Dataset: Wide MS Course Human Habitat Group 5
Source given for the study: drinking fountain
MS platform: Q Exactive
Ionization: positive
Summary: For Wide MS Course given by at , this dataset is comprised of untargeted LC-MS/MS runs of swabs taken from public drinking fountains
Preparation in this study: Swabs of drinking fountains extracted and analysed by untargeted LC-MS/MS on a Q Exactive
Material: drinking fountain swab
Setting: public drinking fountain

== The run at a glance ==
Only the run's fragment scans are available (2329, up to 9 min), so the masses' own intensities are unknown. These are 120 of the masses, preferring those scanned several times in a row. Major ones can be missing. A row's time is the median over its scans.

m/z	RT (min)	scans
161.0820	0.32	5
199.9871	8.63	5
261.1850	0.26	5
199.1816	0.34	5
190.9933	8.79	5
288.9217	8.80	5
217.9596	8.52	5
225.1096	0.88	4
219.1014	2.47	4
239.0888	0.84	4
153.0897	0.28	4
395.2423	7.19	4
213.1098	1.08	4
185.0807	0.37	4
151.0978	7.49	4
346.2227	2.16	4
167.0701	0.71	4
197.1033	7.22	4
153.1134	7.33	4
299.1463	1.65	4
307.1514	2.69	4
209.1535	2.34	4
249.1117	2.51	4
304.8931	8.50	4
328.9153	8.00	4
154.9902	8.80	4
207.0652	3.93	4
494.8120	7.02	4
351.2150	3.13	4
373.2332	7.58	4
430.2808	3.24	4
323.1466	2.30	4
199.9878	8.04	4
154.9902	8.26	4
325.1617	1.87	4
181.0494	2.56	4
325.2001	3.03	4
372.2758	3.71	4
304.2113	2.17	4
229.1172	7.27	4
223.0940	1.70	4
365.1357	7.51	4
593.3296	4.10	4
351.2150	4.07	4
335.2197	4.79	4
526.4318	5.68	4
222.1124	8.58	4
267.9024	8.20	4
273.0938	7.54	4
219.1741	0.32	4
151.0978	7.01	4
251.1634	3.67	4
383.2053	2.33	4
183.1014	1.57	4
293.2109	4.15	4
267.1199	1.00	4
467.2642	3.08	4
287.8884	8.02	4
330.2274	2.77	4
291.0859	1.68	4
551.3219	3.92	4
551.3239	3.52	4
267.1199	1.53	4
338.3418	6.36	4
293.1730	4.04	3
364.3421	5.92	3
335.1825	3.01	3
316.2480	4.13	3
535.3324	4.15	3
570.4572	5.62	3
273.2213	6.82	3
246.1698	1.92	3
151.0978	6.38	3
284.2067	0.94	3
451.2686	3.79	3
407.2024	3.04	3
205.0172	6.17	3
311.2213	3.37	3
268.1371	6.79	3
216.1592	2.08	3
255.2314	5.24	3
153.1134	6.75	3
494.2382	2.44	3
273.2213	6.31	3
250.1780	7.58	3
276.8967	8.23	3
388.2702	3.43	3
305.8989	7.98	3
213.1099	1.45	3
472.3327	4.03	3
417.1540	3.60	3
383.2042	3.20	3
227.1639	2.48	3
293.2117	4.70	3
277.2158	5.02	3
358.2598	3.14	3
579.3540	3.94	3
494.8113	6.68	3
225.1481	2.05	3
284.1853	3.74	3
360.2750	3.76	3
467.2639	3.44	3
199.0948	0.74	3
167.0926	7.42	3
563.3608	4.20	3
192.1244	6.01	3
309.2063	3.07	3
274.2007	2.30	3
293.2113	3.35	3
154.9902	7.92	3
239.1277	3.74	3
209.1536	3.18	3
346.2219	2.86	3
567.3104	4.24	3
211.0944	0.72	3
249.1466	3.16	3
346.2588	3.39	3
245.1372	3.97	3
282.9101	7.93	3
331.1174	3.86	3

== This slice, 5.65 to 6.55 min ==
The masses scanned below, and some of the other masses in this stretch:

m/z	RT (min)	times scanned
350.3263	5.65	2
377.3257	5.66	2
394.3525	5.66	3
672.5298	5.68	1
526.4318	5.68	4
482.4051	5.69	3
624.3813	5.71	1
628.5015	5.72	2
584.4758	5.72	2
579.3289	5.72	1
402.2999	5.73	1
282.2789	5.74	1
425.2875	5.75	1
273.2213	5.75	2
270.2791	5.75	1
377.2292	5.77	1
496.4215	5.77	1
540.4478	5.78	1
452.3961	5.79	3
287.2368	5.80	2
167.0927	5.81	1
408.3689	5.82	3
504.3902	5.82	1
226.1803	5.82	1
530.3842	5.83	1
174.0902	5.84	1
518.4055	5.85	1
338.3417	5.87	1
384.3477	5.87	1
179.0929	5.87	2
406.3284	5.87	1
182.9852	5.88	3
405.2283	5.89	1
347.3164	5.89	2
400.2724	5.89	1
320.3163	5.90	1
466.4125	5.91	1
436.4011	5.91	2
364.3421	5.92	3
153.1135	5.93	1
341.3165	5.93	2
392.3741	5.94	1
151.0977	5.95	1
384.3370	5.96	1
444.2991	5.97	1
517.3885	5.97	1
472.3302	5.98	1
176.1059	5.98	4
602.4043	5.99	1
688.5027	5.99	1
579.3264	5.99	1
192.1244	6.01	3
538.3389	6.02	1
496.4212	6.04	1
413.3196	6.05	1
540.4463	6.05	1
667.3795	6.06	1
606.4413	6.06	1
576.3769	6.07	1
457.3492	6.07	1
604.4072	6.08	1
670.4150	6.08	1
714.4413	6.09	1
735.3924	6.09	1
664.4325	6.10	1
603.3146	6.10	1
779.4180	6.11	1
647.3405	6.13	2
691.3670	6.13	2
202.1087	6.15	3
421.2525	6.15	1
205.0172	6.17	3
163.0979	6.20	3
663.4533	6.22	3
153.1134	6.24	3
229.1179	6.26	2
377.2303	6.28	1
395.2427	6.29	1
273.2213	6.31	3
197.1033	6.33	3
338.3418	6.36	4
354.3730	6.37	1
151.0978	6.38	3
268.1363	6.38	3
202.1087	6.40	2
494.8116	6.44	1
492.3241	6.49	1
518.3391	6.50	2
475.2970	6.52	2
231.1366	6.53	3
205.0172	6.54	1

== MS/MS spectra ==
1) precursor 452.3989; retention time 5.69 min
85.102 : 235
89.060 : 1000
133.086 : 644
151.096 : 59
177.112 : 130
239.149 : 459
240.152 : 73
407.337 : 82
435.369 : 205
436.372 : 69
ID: Small ions: 133.086 C6H13O3+, 89.060 C4H9O2+, 85.102 C6H13+. Often a marker: 133.086 (polyethylene glycol unit), 89.060 (polyethylene glycol unit); isomers are possible. Formula: undetermined. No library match.

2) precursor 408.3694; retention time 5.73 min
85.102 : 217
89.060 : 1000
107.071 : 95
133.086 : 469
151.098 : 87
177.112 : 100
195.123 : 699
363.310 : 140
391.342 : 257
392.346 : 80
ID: [M+NH4]+ of C22H46O5; a weak lead is 2-[2-[2-(2-tetradecoxyethoxy)ethoxy]ethoxy]ethanol, CCCCCCCCCCCCCCOCCOCCOCCOCCO or something close to it. Confidence 0.69.
Peak formulas, by exact mass:
391.342 C22H47O5+ (NH3 lost)
363.310 C20H43O5+ (C2H7N lost)
195.123 C8H19O5+
107.071 C4H11O3+
85.102 C6H13+

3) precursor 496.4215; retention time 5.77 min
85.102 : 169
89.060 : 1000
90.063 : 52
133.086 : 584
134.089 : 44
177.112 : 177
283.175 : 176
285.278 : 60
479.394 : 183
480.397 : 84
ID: [M+NH4]+ of C26H54O7; a weak lead is 3,6,9,12,15,18-Hexaoxadotriacontan-1-ol, CCCCCCCCCCCCCCOCCOCCOCCOCCOCCOCCO or something close to it. Confidence 0.59. Class: Organooxygen compounds.
Peak formulas, by exact mass:
479.394 C26H55O7+ (NH3 lost)
283.175 C12H27O7+
85.102 C6H13+

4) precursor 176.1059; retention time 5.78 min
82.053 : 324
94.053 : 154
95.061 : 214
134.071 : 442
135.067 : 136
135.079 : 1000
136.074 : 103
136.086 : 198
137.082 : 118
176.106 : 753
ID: Tentative composition C11H14NO+. The call may need more than this one scan.

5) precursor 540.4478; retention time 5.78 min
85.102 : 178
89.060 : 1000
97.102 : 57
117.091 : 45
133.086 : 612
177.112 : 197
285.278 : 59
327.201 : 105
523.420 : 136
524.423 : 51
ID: [M+NH4]+ of C28H58O8; a weak lead is CCCCCCCCCCCCCCOCCOCCOCCOCCOCCOCCOCCO or something close to it. Confidence 0.53. Class: Organooxygen compounds.
Peak formulas, by exact mass:
523.420 C28H59O8+ (NH3 lost)
327.201 C14H31O8+
285.278 C18H37O2+
117.091 C6H13O2+
97.102 C7H13+
85.102 C6H13+

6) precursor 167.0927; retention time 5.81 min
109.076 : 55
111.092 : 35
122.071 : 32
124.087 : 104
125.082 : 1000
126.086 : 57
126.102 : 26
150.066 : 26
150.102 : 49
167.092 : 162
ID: C7H11N4O+; most likely C7H10N4O as [M+H]+. No structure assigned. Confidence 0.95. Class: Organonitrogen compounds.
Chance of each structure for C7H10N4O [M+H]+:
CC(=O)Nc1nc(C)nc(C)n1 (in silico): 0.06
CC(=O)Nc1nnc(C)c(C)n1 (in silico): 0.05
N-[6-(methylamino)pyrimidin-4-yl]acetamide, CNc1cc(NC(C)=O)ncn1: 0.04
not listed: 0.85
Peak formulas, by exact mass:
167.092 C7H11N4O+ precursor
125.082 C5H9N4+ (C2H2O lost)
124.087 C6H10N3+ (HNCO lost)
109.076 C6H9N2+ (CH2N2O lost)

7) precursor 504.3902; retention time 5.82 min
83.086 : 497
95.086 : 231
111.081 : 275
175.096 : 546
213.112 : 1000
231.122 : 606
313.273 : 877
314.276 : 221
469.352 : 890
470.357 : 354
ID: C27H54NO7+; most likely C27H50O7 as [M+NH4]+. No structure assigned. Confidence 0.98. Class: Glycerolipids.
Peak formulas, by exact mass:
469.352 C27H49O6+ (H2O + NH3 lost)
313.273 C19H37O3+
231.122 C11H19O5+
213.112 C11H17O4+
175.096 C8H15O4+
111.081 C7H11O+
95.086 C7H11+
83.086 C6H11+

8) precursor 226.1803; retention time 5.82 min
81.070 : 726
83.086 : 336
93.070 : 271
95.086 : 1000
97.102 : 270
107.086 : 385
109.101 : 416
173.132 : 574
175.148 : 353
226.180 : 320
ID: The ion is C13H24NO2+. Confidence 0.95.
Peak formulas, by exact mass:
226.180 C13H24NO2+ precursor
173.132 C13H17+ (2 H2O + NH3 lost)
109.101 C8H13+
107.086 C8H11+
97.102 C7H13+
95.086 C7H11+
93.070 C7H9+
83.086 C6H11+
81.070 C6H9+

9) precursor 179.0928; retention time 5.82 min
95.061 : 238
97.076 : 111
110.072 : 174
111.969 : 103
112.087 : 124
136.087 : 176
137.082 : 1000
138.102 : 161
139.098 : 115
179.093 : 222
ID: C8H11N4O+; most likely C8H10N4O as [M+H]+. No structure assigned. Confidence 0.83.
Peak formulas, by exact mass:
179.093 C8H11N4O+ precursor
137.082 C6H9N4+ (C2H2O lost)
136.087 C7H10N3+ (HNCO lost)
112.087 C5H10N3+ (C3HNO lost)
110.072 C5H8N3+ (C3H3NO lost)
97.076 C5H9N2+ (C3H2N2O lost)
95.061 C5H7N2+ (C3H4N2O lost)

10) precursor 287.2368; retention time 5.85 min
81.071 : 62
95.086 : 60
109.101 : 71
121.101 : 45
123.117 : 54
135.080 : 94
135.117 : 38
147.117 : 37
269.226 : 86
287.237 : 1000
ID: The ion is C20H31O+. Confidence 1.00.
Peak formulas, by exact mass:
287.237 C20H31O+ precursor
269.226 C20H29+ (H2O lost)
147.117 C11H15+
135.117 C10H15+
135.080 C9H11O+
123.117 C9H15+
121.101 C9H13+
109.101 C8H13+
95.086 C7H11+
81.071 C6H9+

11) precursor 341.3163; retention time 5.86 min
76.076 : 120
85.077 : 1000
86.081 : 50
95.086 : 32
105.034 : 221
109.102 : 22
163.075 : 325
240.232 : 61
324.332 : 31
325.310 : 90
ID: C20H41N2O2+; most likely C20H40N2O2 as [M+H]+. No structure assigned. Confidence 0.91.
Chance of each structure for C20H40N2O2 [M+H]+:
CCCCCCCCCCCCCCCC(=O)NCCCC(N)=O (in silico): 0.16
not listed: 0.84
Peak formulas, by exact mass:
240.232 C15H30NO+
105.034 C7H5O+
85.077 C4H9N2+
76.076 C3H10NO+

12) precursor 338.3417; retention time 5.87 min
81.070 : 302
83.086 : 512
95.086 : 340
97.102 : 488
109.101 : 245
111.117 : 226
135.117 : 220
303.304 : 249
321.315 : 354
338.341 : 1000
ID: The ion is C22H44NO+. Confidence 1.00. Class: Fatty Acyls.
Peak formulas, by exact mass:
338.341 C22H44NO+ precursor
321.315 C22H41O+ (NH3 lost)
303.304 C22H39+ (H2O + NH3 lost)
135.117 C10H15+
111.117 C8H15+
109.101 C8H13+
97.102 C7H13+
95.086 C7H11+
83.086 C6H11+
81.070 C6H9+

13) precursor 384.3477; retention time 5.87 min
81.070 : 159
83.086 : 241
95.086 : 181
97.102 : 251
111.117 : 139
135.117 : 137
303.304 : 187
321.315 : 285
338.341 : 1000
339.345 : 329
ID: C23H46NO3+; most likely C23H45NO3 as [M+H]+. No structure assigned. Confidence 0.96.
Chance of each structure for C23H45NO3 [M+H]+:
23-amino-23-oxotricosanoic acid, NC(=O)CCCCCCCCCCCCCCCCCCCCCC(=O)O: 0.07
2-amino-8-oxotricosanoic acid, CCCCCCCCCCCCCCCC(=O)CCCCCC(N)C(=O)O: 0.05
not listed: 0.88
Peak formulas, by exact mass:
338.341 C22H44NO+ (CH2O2 lost)
321.315 C22H41O+ (CH5NO2 lost)
303.304 C22H39+
135.117 C10H15+
111.117 C8H15+
97.102 C7H13+
95.086 C7H11+
83.086 C6H11+
81.070 C6H9+

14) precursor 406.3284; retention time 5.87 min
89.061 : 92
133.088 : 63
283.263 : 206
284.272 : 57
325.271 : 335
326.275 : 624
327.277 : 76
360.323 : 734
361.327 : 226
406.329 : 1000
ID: Comes out with scan 13, and the two masses fit one molecule, C23H45NO3, as [M+H]+ there and [M+Na]+ here. The ion is then C23H45NNaO3+.
Peak formulas, by exact mass:
406.329 C23H45NNaO3+ precursor
360.323 C22H43NNaO+ (CH2O2 lost)
325.271 C18H38NaO3+ (C5H7N lost)
283.263 C18H35O2+

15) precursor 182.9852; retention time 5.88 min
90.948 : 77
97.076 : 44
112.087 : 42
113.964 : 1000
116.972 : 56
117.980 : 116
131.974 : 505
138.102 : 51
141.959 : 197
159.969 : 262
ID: Likely inorganic or metal-containing ion. Confidence 0.80.

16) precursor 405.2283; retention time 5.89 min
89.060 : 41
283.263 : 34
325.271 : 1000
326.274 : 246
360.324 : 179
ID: C18H38NaO6S+; most likely C18H38O6S as [M+Na]+. No structure assigned. Confidence 0.97. Class: Organic sulfuric acids and derivatives.
Chance of each structure for C18H38O6S [M+Na]+:
2-(2-tetradecoxyethoxy)ethyl hydrogen sulfate, CCCCCCCCCCCCCCOCCOCCOS(=O)(=O)O: 0.18
CCCCCCCCCCCCCCCOCC(O)COS(=O)(=O)O (in silico): 0.04
not listed: 0.78
Peak formulas, by exact mass:
325.271 C18H38NaO3+ (SO3 lost)
89.060 C4H9O2+

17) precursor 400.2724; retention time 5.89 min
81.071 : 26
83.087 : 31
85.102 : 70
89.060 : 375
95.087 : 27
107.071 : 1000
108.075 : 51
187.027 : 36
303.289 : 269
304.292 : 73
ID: Comes out with scan 16, and together they fit one molecule, C18H38O6S, as [M+Na]+ there and [M+NH4]+ here. [M+NH4]+ of C18H38O6S; a weak lead is 2-(2-tetradecoxyethoxy)ethyl hydrogen sulfate, CCCCCCCCCCCCCCOCCOCCOS(=O)(=O)O or something close to it. Confidence 0.61. Class: Organic sulfuric acids and derivatives.
Peak formulas, by exact mass:
303.289 C18H39O3+ (H3NO3S lost)
107.071 C4H11O3+
89.060 C4H9O2+
85.102 C6H13+

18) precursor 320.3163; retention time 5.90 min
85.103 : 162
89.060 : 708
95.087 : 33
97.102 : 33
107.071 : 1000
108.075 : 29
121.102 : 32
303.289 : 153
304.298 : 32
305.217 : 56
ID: C18H42NO3+; most likely C18H38O3 as [M+NH4]+. No structure assigned. Confidence 0.92.
Chance of each structure for C18H38O3 [M+NH4]+:
2-(2-tetradecoxyethoxy)ethanol, CCCCCCCCCCCCCCOCCOCCO: 0.25
CC(C)CCCCCCCCCCCOCCOCCO (in silico): 0.04
not listed: 0.71
Peak formulas, by exact mass:
303.289 C18H39O3+ (NH3 lost)
107.071 C4H11O3+

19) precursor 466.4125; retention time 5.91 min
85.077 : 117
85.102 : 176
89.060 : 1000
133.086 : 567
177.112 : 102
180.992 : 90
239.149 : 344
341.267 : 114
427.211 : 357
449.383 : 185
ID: Small ions: 133.086 C6H13O3+, 89.060 C4H9O2+, 85.102 C6H13+, 85.077 C4H9N2+. Often a marker: 133.086 (polyethylene glycol unit), 89.060 (polyethylene glycol unit); isomers are possible. Formula: undetermined. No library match.

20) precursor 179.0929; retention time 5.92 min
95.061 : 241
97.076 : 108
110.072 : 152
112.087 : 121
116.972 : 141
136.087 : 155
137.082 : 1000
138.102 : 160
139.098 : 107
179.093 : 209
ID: C8H11N4O+; most likely C8H10N4O as [M+H]+. No structure assigned. Confidence 0.83.
Peak formulas, by exact mass:
179.093 C8H11N4O+ precursor
137.082 C6H9N4+ (C2H2O lost)
136.087 C7H10N3+ (HNCO lost)
112.087 C5H10N3+ (C3HNO lost)
110.072 C5H8N3+ (C3H3NO lost)
97.076 C5H9N2+ (C3H2N2O lost)
95.061 C5H7N2+ (C3H4N2O lost)

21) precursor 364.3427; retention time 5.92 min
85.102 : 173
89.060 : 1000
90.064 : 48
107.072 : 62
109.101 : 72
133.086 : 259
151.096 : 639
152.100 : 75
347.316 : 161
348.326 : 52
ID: [M+NH4]+ of C20H42O4; a weak lead is 2-[2-(2-tetradecoxyethoxy)ethoxy]ethanol, CCCCCCCCCCCCCCOCCOCCOCCO or something close to it. Confidence 0.60. Class: Organooxygen compounds.
Peak formulas, by exact mass:
347.316 C20H43O4+ (NH3 lost)
151.096 C6H15O4+
109.101 C8H13+
85.102 C6H13+

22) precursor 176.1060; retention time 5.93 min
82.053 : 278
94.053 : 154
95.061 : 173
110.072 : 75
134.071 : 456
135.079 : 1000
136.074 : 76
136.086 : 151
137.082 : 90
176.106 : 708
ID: Small ions: 134.071 C7H8N3+, 110.072 C5H8N3+. Formula: undetermined. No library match.

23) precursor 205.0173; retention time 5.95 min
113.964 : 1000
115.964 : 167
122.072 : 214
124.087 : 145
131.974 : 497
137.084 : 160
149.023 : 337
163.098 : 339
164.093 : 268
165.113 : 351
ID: Probably not a sample metabolite as such: iron adduct ion, FeC7H9N4+. Confidence 0.77.

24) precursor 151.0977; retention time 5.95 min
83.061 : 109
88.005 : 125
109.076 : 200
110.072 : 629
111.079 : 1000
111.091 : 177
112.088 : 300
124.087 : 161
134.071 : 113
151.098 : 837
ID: The ion is C7H11N4+. Confidence 0.99.
Peak formulas, by exact mass:
151.098 C7H11N4+ precursor
134.071 C7H8N3+ (NH3 lost)
124.087 C6H10N3+ (HCN lost)
112.088 C5H10N3+ (C2HN lost)
111.091 C6H11N2+ (CN2 lost)
110.072 C5H8N3+ (C2H3N lost)
109.076 C6H9N2+ (CH2N2 lost)
83.061 C4H7N2+ (C3H4N2 lost)

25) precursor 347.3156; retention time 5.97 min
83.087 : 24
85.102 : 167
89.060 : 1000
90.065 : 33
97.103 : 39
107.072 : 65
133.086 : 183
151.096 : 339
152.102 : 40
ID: Appears at about the same time as scan 21, and the two masses fit one molecule, C20H42O4, as [M+NH4]+ there and [M+H]+ here. [M+H]+ of C20H42O4; probably 2-[2-(2-tetradecoxyethoxy)ethoxy]ethanol, CCCCCCCCCCCCCCOCCOCCOCCO or a near isomer. Confidence 0.72. Class: Organooxygen compounds.
Peak formulas, by exact mass:
151.096 C6H15O4+
85.102 C6H13+

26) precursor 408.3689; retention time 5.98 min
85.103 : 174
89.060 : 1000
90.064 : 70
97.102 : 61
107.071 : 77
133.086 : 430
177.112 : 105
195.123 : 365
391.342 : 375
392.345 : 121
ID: [M+NH4]+ of C22H46O5; a weak lead is 2-[2-[2-(2-tetradecoxyethoxy)ethoxy]ethoxy]ethanol, CCCCCCCCCCCCCCOCCOCCOCCOCCO or something close to it. Confidence 0.69. Class: Organooxygen compounds.
Peak formulas, by exact mass:
391.342 C22H47O5+ (NH3 lost)
195.123 C8H19O5+
107.071 C4H11O3+
97.102 C7H13+

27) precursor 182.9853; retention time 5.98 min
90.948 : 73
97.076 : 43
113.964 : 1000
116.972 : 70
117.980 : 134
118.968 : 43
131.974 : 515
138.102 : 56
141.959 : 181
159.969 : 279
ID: Likely inorganic or metal-containing ion. Confidence 0.80.

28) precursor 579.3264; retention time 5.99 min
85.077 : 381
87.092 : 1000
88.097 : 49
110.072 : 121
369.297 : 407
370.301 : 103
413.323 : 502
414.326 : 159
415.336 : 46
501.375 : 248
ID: Small ions: 110.072 C5H8N3+, 87.092 C4H11N2+, 85.077 C4H9N2+. Formula: undetermined. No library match.

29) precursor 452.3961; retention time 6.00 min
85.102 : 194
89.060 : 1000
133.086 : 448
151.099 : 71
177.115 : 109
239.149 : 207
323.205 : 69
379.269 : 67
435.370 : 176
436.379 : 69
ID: [M+NH4]+ of C24H50O6; a weak lead is CCCCCCCCCCCCCCOCCOCCOCCOCCOCCO or something close to it. Confidence 0.54. Class: Organooxygen compounds.
Peak formulas, by exact mass:
435.370 C24H51O6+ (NH3 lost)
239.149 C10H23O6+
85.102 C6H13+

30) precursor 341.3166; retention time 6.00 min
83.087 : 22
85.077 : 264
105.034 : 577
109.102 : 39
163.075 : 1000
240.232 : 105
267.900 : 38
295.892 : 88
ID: The ion is C20H41N2O2+. This scan alone may not settle the call.

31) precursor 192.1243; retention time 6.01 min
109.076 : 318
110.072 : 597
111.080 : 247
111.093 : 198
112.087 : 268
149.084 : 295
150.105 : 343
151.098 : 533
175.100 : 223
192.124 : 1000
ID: The ion is C9H14N5+. Confidence 0.96.
Peak formulas, by exact mass:
192.124 C9H14N5+ precursor
151.098 C7H11N4+ (C2H3N lost)
112.087 C5H10N3+ (C4H4N2 lost)
110.072 C5H8N3+ (C4H6N2 lost)
109.076 C6H9N2+ (C3H5N3 lost)

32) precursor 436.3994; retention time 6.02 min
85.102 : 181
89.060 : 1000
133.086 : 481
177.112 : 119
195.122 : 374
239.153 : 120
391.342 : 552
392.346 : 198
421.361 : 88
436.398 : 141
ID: C24H54NO5+; most likely C24H50O5 as [M+NH4]+. No structure assigned. Confidence 0.82.
Chance of each structure for C24H50O5 [M+NH4]+:
2-[2-[2-(2-hexadecoxyethoxy)ethoxy]ethoxy]ethanol, CCCCCCCCCCCCCCCCOCCOCCOCCOCCO: 0.50
not listed: 0.50
Peak formulas, by exact mass:
436.398 C24H54NO5+ precursor
391.342 C22H47O5+ (C2H7N lost)
195.122 C8H19O5+
85.102 C6H13+

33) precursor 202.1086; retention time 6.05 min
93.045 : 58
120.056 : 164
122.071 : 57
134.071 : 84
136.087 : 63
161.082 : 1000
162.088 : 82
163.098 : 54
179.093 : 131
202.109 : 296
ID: The ion is C10H12N5+. Confidence 0.99.
Peak formulas, by exact mass:
202.109 C10H12N5+ precursor
163.098 C8H11N4+ (C2HN lost)
161.082 C8H9N4+ (C2H3N lost)
136.087 C7H10N3+ (C3H2N2 lost)
134.071 C7H8N3+ (C3H4N2 lost)
122.071 C6H8N3+ (C4H4N2 lost)
120.056 C6H6N3+ (C4H6N2 lost)
93.045 C5H5N2+

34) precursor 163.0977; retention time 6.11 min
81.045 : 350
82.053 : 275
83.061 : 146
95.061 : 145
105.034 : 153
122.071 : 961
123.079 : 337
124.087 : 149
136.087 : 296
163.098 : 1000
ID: The ion is C8H11N4+. Confidence 1.00.
Peak formulas, by exact mass:
163.098 C8H11N4+ precursor
136.087 C7H10N3+ (HCN lost)
124.087 C6H10N3+ (C2HN lost)
122.071 C6H8N3+ (C2H3N lost)
95.061 C5H7N2+ (C3H4N2 lost)
83.061 C4H7N2+ (C4H4N2 lost)
81.045 C4H5N2+ (C4H6N2 lost)

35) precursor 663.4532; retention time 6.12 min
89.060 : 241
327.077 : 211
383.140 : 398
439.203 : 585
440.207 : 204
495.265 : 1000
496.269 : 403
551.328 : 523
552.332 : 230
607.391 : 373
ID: C42H63O4P, seen as [M+H]+. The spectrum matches Tris(2,4-di-tert-butylphenyl)phosphate, CC(C)(C)c1cc(C(C)(C)C)ccc1OP(=O)(Oc1ccc(C(C)(C)C)cc1C(C)(C)C)Oc1ccc(C(C)(C)C)cc1C(C)(C)C (MSI level 2). Belongs to Organic acids and derivatives / Organic phosphoric acids and derivatives.
Peak formulas, by exact mass:
607.391 C38H56O4P+ (C4H8 lost)
551.328 C34H48O4P+
495.265 C30H40O4P+
439.203 C26H32O4P+
383.140 C22H24O4P+
327.077 C18H16O4P+

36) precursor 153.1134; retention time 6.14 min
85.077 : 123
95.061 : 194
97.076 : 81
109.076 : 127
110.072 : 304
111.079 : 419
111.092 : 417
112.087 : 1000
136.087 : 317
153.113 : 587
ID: The ion is C7H13N4+. Confidence 1.00.
Peak formulas, by exact mass:
153.113 C7H13N4+ precursor
136.087 C7H10N3+ (NH3 lost)
112.087 C5H10N3+ (C2H3N lost)
111.092 C6H11N2+ (CH2N2 lost)
110.072 C5H8N3+ (C2H5N lost)
109.076 C6H9N2+ (CH4N2 lost)
97.076 C5H9N2+ (C2H4N2 lost)
95.061 C5H7N2+ (C2H6N2 lost)
85.077 C4H9N2+ (C3H4N2 lost)

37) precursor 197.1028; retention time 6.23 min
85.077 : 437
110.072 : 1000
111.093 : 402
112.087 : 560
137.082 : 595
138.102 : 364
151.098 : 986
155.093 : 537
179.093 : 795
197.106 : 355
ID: C8H13N4O2+; most likely C8H12N4O2 as [M+H]+. No structure assigned. Confidence 0.84.
Chance of each structure for C8H12N4O2 [M+H]+:
2-acetamido-3-(1H-imidazol-5-yl)propanamide, CC(=O)NC(Cc1cnc[nH]1)C(N)=O: 0.09
N-acetyl-2-amino-3-(1H-imidazol-5-yl)propanamide, CC(=O)NC(=O)C(N)Cc1cnc[nH]1: 0.06
CC(=N)NC(Cc1cnc[nH]1)C(=O)O (in silico): 0.03
not listed: 0.82
Peak formulas, by exact mass:
197.106 C8H13N4O2+ precursor
179.093 C8H11N4O+ (H2O lost)
155.093 C6H11N4O+ (C2H2O lost)
151.098 C7H11N4+ (CH2O2 lost)
138.102 C7H12N3+ (CHNO2 lost)
137.082 C6H9N4+ (C2H4O2 lost)
112.087 C5H10N3+ (C3H3NO2 lost)
110.072 C5H8N3+ (C3H5NO2 lost)
85.077 C4H9N2+

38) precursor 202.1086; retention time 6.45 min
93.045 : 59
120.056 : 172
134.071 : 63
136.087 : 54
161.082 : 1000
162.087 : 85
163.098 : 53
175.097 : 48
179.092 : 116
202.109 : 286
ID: The ion is C10H12N5+. Confidence 0.99.
Peak formulas, by exact mass:
202.109 C10H12N5+ precursor
175.097 C9H11N4+ (HCN lost)
163.098 C8H11N4+ (C2HN lost)
161.082 C8H9N4+ (C2H3N lost)
136.087 C7H10N3+ (C3H2N2 lost)
134.071 C7H8N3+ (C3H4N2 lost)
120.056 C6H6N3+ (C4H6N2 lost)
93.045 C5H5N2+

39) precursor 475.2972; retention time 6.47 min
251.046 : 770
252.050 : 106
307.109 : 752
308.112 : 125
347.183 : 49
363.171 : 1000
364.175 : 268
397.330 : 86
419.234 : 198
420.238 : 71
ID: C28H44O4P+; most likely C28H43O4P as [M+H]+. No structure assigned. Confidence 0.90.
Peak formulas, by exact mass:
419.234 C24H36O4P+ (C4H8 lost)
363.171 C20H28O4P+
307.109 C16H20O4P+
251.046 C12H12O4P+

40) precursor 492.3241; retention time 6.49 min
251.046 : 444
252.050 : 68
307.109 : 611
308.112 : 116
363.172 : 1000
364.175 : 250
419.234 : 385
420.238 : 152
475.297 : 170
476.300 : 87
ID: Elutes with scan 39, and the two masses fit one molecule, C28H43O4P, as [M+H]+ there and [M+NH4]+ here. [M+NH4]+ of C28H43O4P; best candidate, uncertain: bis(2,4-ditert-butylphenyl) hydrogen phosphate, CC(C)(C)c1ccc(OP(=O)(O)Oc2ccc(C(C)(C)C)cc2C(C)(C)C)c(C(C)(C)C)c1. Confidence 0.63. Class: Organic phosphoric acids and derivatives.
Chance of each structure for C28H43O4P [M+NH4]+:
bis(2,4-ditert-butylphenyl) hydrogen phosphate, CC(C)(C)c1ccc(OP(=O)(O)Oc2ccc(C(C)(C)C)cc2C(C)(C)C)c(C(C)(C)C)c1: 0.63
bis(2,6-ditert-butylphenyl) hydrogen phosphate, CC(C)(C)c1cccc(C(C)(C)C)c1OP(=O)(O)Oc1c(C(C)(C)C)cccc1C(C)(C)C: 0.04
bis(3,5-ditert-butylphenyl) hydrogen phosphate, CC(C)(C)c1cc(OP(=O)(O)Oc2cc(C(C)(C)C)cc(C(C)(C)C)c2)cc(C(C)(C)C)c1: 0.03
not listed: 0.30
Peak formulas, by exact mass:
475.297 C28H44O4P+ (NH3 lost)
419.234 C24H36O4P+ (C4H11N lost)
363.172 C20H28O4P+
307.109 C16H20O4P+
251.046 C12H12O4P+

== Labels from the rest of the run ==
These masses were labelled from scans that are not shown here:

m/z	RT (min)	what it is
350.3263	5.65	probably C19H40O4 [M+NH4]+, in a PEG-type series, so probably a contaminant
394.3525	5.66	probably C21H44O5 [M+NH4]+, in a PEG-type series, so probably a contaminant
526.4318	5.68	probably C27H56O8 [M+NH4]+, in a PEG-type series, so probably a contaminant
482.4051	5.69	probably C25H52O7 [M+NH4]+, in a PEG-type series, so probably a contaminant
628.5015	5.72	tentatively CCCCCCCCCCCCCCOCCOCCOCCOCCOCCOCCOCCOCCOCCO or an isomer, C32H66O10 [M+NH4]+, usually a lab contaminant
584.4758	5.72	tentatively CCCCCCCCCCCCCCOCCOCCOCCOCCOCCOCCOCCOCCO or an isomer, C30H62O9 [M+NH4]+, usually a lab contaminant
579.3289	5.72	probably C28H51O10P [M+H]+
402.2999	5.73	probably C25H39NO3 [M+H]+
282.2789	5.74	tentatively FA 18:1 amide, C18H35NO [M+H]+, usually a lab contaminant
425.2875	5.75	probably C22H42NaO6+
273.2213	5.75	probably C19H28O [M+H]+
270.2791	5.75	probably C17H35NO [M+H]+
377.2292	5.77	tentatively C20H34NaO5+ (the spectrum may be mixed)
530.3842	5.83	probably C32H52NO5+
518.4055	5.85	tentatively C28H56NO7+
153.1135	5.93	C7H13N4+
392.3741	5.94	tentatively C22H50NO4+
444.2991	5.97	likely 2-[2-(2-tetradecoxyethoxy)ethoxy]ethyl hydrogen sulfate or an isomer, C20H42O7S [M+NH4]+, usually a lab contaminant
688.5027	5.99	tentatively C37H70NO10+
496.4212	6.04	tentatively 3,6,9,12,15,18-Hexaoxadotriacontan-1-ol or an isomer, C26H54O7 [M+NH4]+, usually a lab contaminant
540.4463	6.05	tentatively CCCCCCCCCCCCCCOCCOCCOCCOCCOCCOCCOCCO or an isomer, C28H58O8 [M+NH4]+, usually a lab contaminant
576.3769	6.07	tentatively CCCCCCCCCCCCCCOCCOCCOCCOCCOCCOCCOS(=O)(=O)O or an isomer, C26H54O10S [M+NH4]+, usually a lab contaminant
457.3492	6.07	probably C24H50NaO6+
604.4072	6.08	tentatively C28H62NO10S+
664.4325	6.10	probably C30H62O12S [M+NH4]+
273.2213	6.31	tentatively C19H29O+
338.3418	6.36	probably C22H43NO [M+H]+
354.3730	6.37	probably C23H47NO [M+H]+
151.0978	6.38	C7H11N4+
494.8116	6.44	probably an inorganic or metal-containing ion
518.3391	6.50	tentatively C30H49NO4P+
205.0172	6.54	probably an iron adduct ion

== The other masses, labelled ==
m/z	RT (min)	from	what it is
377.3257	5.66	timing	probably [M+H]+ of the molecule that gives 394.3525 (C21H44O5), in a PEG-type series, so probably a contaminant
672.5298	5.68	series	likely an ethoxylated polymer, in a series with steps of C2H4O
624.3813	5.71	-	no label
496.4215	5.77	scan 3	tentatively 3,6,9,12,15,18-Hexaoxadotriacontan-1-ol or an isomer, C26H54O7 [M+NH4]+, usually a lab contaminant
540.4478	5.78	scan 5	tentatively CCCCCCCCCCCCCCOCCOCCOCCOCCOCCOCCOCCO or an isomer, C28H58O8 [M+NH4]+, usually a lab contaminant
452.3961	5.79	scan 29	tentatively CCCCCCCCCCCCCCOCCOCCOCCOCCOCCO or an isomer, C24H50O6 [M+NH4]+, usually a lab contaminant
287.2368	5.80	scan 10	C20H31O+
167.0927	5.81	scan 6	probably C7H10N4O [M+H]+
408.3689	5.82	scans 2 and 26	tentatively 2-[2-[2-(2-tetradecoxyethoxy)ethoxy]ethoxy]ethanol or an isomer, C22H46O5 [M+NH4]+, usually a lab contaminant
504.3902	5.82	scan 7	probably C27H50O7 [M+NH4]+
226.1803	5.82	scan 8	C13H24NO2+
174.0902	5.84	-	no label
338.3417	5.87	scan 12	C22H44NO+
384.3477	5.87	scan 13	probably C23H45NO3 [M+H]+
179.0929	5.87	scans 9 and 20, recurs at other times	probably C8H10N4O [M+H]+ (perhaps background, or a peak's tail)
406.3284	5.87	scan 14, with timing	probably [M+Na]+ of the molecule that gives 384.3477 (C23H45NO3)
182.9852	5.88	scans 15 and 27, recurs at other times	probably an inorganic or metal-containing ion (perhaps background, or a peak's tail)
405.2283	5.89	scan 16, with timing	probably [M+Na]+ of the molecule that gives 400.2724 (C18H38O6S), usually a lab contaminant
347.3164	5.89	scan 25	likely 2-[2-(2-tetradecoxyethoxy)ethoxy]ethanol or an isomer, C20H42O4 [M+H]+, usually a lab contaminant
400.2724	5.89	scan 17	tentatively 2-(2-tetradecoxyethoxy)ethyl hydrogen sulfate or an isomer, C18H38O6S [M+NH4]+, usually a lab contaminant
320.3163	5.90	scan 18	probably C18H38O3 [M+NH4]+, in a PEG-type series, so probably a contaminant
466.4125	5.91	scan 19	no label
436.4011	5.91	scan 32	probably C24H50O5 [M+NH4]+
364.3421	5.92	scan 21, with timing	probably [M+NH4]+ of the molecule that gives 347.3164 (likely 2-[2-(2-tetradecoxyethoxy)ethoxy]ethanol or an isomer), usually a lab contaminant
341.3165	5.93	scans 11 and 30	probably C20H40N2O2 [M+H]+
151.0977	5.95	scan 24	C7H11N4+
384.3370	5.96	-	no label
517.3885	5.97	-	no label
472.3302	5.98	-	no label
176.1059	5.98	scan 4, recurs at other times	tentatively C11H14NO+ (perhaps background, or a peak's tail)
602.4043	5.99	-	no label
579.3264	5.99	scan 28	no label
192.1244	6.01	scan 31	C9H14N5+
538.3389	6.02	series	likely an ethoxylated polymer, in a series with steps of C2H4O
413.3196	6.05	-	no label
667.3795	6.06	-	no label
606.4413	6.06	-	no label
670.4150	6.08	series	likely an ethoxylated polymer, in a series with steps of C2H4O
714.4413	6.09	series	likely an ethoxylated polymer, in a series with steps of C2H4O
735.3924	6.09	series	likely an ethoxylated polymer, in a series with steps of C2H4O
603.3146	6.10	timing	probably [M+2Na-H]+ of the molecule that gives 576.3769 (tentatively CCCCCCCCCCCCCCOCCOCCOCCOCCOCCOCCOS(=O)(=O)O or an isomer), usually a lab contaminant
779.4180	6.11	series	likely an ethoxylated polymer, in a series with steps of C2H4O
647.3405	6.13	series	likely an ethoxylated polymer, in a series with steps of C2H4O
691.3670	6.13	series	likely an ethoxylated polymer, in a series with steps of C2H4O
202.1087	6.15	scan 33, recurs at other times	C10H12N5+ (perhaps background, or a peak's tail)
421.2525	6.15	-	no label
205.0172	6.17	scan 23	probably an iron adduct ion
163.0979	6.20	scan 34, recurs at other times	C8H11N4+ (perhaps background, or a peak's tail)
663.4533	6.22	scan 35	putatively Tris(2,4-di-tert-butylphenyl)phosphate, C42H63O4P [M+H]+, usually a lab contaminant
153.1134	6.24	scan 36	C7H13N4+
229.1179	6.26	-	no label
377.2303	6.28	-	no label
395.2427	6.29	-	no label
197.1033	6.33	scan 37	probably C8H12N4O2 [M+H]+
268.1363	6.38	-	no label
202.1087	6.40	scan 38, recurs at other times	C10H12N5+ (perhaps background, or a peak's tail)
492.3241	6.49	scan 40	tentatively bis(2,4-ditert-butylphenyl) hydrogen phosphate, C28H43O4P [M+NH4]+, usually a lab contaminant
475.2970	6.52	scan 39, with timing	probably [M+H]+ of the molecule that gives 492.3241 (C28H43O4P), usually a lab contaminant
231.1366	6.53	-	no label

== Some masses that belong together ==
- At 5.66 min, 2 masses probably come from one molecule, C21H44O5, in a PEG-type series, so probably a contaminant: 394.3525 [M+NH4]+ and 377.3257 [M+H]+.
- At 5.87 min, 2 masses probably come from one molecule, C23H45NO3: 384.3477 [M+H]+ and 406.3284 [M+Na]+.
- At 5.89 min, 2 masses probably come from one molecule, likely 2-[2-(2-tetradecoxyethoxy)ethoxy]ethanol or an isomer (C20H42O4), usually a lab contaminant: 347.3164 [M+H]+ and 364.3421 [M+NH4]+.
- At 5.89 min, 2 masses probably come from one molecule, tentatively 2-(2-tetradecoxyethoxy)ethyl hydrogen sulfate or an isomer (C18H38O6S), usually a lab contaminant: 400.2724 [M+NH4]+ and 405.2283 [M+Na]+.
- At 6.07 min, 2 masses probably come from one molecule, tentatively CCCCCCCCCCCCCCOCCOCCOCCOCCOCCOCCOS(=O)(=O)O or an isomer (C26H54O10S), usually a lab contaminant: 576.3769 [M+NH4]+ and 603.3146 [M+2Na-H]+.
- At 6.49 min, 2 masses probably come from one molecule, tentatively bis(2,4-ditert-butylphenyl) hydrogen phosphate (C28H43O4P), usually a lab contaminant: 492.3241 [M+NH4]+ and 475.2970 [M+H]+.